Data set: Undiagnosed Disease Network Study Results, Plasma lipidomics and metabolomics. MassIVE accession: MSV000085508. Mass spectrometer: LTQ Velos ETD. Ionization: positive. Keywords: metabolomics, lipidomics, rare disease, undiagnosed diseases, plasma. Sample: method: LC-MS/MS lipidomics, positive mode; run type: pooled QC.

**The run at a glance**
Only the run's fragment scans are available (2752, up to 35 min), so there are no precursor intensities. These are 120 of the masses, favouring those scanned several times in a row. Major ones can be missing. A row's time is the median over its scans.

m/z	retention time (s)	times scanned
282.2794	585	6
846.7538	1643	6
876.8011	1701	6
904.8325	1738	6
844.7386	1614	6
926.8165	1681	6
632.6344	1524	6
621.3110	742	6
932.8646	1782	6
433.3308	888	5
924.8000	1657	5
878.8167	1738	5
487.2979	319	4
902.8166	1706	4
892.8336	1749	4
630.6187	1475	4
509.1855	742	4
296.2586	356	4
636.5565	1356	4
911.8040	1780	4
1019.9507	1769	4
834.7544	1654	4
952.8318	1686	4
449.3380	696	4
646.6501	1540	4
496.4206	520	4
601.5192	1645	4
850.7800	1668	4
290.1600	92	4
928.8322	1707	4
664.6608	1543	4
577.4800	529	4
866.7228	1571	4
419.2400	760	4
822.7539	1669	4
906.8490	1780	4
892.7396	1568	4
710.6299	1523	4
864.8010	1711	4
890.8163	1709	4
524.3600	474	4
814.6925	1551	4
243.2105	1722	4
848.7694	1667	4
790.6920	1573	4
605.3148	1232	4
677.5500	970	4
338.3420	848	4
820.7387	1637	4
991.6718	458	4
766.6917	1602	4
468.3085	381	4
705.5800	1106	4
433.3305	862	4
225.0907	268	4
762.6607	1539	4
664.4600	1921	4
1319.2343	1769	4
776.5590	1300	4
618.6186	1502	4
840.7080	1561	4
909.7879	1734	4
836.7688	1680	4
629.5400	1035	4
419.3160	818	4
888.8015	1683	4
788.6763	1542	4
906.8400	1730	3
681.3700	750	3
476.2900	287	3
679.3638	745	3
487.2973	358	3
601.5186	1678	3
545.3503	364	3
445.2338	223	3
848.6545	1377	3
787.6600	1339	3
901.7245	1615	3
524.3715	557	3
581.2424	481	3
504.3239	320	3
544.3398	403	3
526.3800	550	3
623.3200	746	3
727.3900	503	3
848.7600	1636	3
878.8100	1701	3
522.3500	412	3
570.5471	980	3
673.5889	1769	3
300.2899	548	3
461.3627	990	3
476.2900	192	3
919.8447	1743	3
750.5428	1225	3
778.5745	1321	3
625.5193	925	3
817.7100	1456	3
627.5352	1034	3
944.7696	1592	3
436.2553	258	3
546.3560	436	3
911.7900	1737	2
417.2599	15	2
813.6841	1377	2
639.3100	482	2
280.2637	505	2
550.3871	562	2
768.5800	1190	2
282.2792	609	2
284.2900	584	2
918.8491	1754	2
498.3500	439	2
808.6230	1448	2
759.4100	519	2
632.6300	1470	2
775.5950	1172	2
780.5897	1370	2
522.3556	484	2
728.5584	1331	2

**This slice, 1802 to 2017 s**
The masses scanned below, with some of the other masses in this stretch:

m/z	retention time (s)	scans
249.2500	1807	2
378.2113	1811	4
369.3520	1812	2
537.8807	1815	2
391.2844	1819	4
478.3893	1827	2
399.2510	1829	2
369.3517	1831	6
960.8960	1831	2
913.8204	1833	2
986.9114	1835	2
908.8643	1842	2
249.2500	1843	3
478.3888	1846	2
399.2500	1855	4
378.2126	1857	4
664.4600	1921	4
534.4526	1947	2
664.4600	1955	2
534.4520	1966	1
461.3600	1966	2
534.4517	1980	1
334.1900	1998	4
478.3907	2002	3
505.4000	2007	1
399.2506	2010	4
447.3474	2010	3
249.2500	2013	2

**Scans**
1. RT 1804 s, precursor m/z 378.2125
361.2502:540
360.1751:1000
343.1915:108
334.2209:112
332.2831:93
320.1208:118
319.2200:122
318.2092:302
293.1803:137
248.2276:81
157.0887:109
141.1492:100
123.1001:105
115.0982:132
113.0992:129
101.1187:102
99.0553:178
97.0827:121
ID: Low-mass fragments fit 115.0982 C4H11N4+, 99.0553 C4H7N2O+. No formula scored well. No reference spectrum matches.

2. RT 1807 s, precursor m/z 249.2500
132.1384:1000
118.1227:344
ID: No formula scored well. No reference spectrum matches.

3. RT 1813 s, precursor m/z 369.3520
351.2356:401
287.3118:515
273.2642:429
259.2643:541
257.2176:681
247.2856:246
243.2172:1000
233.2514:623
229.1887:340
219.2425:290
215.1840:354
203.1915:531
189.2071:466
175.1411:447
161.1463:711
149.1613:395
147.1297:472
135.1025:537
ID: The ion is C27H45+. This scan alone may not settle the call. Much of the strong signal is not assigned to this ion.

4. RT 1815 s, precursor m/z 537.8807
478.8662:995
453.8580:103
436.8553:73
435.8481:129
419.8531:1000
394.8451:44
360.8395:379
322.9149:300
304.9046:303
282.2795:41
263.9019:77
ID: Likely inorganic or metal-containing ion. Confidence 0.80.

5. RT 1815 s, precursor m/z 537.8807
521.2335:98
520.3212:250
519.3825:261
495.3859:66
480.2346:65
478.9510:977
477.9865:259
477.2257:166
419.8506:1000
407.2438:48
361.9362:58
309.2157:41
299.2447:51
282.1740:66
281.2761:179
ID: Likely inorganic or metal-containing ion. This scan alone may not settle the call. Confidence 0.78.

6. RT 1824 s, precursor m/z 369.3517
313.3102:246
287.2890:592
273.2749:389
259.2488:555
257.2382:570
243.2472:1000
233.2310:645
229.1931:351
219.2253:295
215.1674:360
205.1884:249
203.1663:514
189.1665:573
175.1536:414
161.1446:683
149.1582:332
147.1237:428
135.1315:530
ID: Ion formula probably C27H45+. This scan alone may not settle the call. Much of the strong signal is not assigned to this ion.

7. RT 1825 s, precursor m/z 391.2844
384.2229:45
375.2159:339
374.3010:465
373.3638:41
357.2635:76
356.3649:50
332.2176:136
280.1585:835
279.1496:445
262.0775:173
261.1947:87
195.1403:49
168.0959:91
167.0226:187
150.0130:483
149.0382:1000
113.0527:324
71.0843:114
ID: Ion formula probably C24H39O4+. Much of the strong signal is not assigned to this ion.

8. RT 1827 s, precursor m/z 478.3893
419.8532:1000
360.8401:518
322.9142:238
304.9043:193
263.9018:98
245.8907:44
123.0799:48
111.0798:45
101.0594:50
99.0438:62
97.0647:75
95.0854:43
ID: Ion formula probably C29H52NO4+. This scan alone may not settle the call. Much of the strong signal is not assigned to this ion.

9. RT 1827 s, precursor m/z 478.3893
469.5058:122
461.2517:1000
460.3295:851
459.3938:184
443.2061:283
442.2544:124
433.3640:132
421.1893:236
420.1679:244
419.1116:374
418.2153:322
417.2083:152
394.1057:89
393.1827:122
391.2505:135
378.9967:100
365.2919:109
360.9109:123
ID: Ion formula probably C29H52NO4+. This scan alone may not settle the call.

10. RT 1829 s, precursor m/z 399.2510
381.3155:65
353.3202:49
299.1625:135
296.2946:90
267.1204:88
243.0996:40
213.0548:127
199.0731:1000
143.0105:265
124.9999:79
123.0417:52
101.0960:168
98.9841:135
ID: Likely Tri(butoxyethyl)phosphate, CCCCOCCOP(=O)(OCCOCCCC)OCCOCCCC (C18H39O7P, [M+H]+). Confidence 0.89. Likely class: Organic phosphoric acids and derivatives.
Structure candidates for C18H39O7P [M+H]+, most likely first: Tri(butoxyethyl)phosphate, CCCCOCCOP(=O)(OCCOCCCC)OCCOCCCC (0.89) | not listed (0.11)
Annotated peaks: 98.9841 H4O4P+ | 101.0960 C6H13O+ | 124.9999 C2H6O4P+ | 143.0105 C2H8O5P+ | 199.0731 C6H16O5P+ | 243.0996 C8H20O6P+ | 299.1625 C12H28O6P+

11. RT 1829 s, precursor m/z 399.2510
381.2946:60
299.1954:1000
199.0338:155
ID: The ion is C18H40O7P+. This scan alone may not settle the call.

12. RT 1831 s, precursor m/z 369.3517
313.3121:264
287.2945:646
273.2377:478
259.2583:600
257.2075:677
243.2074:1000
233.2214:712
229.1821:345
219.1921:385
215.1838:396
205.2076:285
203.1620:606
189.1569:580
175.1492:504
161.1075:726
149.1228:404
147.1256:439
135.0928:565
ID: Low-mass fragments fit 161.1075 C10H13N2+. No formula scored well. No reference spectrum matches.

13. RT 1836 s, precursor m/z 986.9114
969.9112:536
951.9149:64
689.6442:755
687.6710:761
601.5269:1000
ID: The ion is C63H120NO6+. Confidence 0.99. Likely class: Glycerolipids.
Annotated peaks: 689.6442 C45H85O4+ | 969.9112 C63H119NO5+•

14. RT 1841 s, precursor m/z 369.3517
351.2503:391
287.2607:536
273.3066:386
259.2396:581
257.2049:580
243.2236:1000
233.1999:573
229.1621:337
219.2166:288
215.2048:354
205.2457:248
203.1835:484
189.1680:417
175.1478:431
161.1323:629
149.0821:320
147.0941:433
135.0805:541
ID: Ion formula probably C27H45+. This scan alone may not settle the call.

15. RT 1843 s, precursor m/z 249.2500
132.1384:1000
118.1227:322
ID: No formula scored well. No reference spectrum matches.

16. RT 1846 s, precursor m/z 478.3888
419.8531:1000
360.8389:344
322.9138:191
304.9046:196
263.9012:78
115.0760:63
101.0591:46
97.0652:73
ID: Ion formula probably C29H52NO4+. This scan alone may not settle the call. Much of the strong signal is not assigned to this ion.

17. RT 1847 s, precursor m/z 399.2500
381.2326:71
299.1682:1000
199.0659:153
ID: The ion is C18H40O7P+. This scan alone may not settle the call. Much of the strong signal is not assigned to this ion.

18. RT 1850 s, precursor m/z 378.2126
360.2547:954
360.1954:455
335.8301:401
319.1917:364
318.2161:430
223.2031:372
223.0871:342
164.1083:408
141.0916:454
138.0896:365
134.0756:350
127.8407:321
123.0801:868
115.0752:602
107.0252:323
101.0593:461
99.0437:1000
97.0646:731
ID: Ion formula probably C17H32NO8+. This spectrum alone may not be enough to confirm it.

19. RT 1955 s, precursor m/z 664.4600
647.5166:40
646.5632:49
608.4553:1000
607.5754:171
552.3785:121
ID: Ion formula probably C42H64O4P+. The selected precursor is its M+1 isotope peak.

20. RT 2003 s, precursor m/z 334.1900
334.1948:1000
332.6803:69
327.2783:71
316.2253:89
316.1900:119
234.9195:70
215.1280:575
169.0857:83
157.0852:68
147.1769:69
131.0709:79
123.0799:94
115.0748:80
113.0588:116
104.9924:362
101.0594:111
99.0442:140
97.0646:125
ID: Low-mass fragments fit 131.0709 C6H11O3+, 99.0442 C5H7O2+, 97.0646 C6H9O+. No formula scored well. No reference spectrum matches.

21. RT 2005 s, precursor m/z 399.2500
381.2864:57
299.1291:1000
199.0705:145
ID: The ion is C18H40O7P+. This scan alone may not settle the call. Much of the strong signal is not assigned to this ion.

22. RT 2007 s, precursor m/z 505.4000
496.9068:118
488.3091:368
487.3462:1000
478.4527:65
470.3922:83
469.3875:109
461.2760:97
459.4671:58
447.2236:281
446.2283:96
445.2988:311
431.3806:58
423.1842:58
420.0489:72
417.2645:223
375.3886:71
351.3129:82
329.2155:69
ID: Ion formula probably C30H53N2O4+. This scan alone may not settle the call.

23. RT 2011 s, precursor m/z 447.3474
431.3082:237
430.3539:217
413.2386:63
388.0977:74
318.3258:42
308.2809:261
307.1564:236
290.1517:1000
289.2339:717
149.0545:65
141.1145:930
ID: Ion formula probably C28H47O4+. This scan alone may not settle the call. Much of the strong signal is not assigned to this ion.

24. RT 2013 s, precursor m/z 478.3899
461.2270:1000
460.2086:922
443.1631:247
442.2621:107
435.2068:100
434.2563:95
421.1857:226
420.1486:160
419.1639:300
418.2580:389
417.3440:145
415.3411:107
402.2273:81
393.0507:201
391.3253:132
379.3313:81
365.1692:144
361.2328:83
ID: Ion formula probably C29H52NO4+. This scan alone may not settle the call.

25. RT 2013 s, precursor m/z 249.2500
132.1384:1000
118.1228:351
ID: No formula scored well. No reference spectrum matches.

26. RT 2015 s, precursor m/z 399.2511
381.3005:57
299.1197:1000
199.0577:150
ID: The ion is C18H40O7P+. This scan alone may not settle the call. Much of the strong signal is not assigned to this ion.

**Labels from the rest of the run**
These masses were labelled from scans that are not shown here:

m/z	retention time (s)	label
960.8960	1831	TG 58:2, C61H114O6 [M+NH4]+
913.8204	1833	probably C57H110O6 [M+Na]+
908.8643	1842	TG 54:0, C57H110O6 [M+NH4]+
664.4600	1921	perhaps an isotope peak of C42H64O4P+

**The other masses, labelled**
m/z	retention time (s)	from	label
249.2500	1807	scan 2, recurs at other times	no label (perhaps background, or a peak's tail)
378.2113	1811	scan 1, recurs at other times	no label (perhaps background, or a peak's tail)
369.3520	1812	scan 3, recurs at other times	probably C27H45+ (the spectrum may be mixed) (perhaps background, or a peak's tail)
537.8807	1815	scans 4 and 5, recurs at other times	probably an inorganic or metal-containing ion (perhaps background, or a peak's tail)
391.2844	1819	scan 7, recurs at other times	tentatively C24H39O4+ (the spectrum may be mixed) (perhaps background, or a peak's tail)
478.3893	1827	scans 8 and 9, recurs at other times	tentatively C29H52NO4+ (the spectrum may be mixed) (perhaps background, or a peak's tail)
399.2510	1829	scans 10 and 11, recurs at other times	likely Tri(butoxyethyl)phosphate, C18H39O7P [M+H]+, usually a lab contaminant (perhaps background, or a peak's tail)
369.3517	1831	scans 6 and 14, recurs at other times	tentatively C27H45+ (the spectrum may be mixed) (perhaps background, or a peak's tail)
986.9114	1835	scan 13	C63H120NO6+
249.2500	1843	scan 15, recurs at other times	no label (perhaps background, or a peak's tail)
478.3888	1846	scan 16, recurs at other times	tentatively C29H52NO4+ (the spectrum may be mixed) (perhaps background, or a peak's tail)
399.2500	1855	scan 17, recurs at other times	probably C18H40O7P+ (the spectrum may be mixed) (perhaps background, or a peak's tail)
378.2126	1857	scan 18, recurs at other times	tentatively C17H32NO8+ (perhaps background, or a peak's tail)
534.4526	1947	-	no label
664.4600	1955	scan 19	perhaps an isotope peak of C42H64O4P+
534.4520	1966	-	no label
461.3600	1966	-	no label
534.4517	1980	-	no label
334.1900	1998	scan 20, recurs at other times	no label (perhaps background, or a peak's tail)
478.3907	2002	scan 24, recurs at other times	tentatively C29H52NO4+ (perhaps background, or a peak's tail)
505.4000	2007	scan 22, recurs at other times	tentatively C30H53N2O4+ (perhaps background, or a peak's tail)
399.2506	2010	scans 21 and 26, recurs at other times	probably C18H40O7P+ (the spectrum may be mixed) (perhaps background, or a peak's tail)
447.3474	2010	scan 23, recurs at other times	tentatively C28H47O4+ (the spectrum may be mixed) (perhaps background, or a peak's tail)
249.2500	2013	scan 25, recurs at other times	no label (perhaps background, or a peak's tail)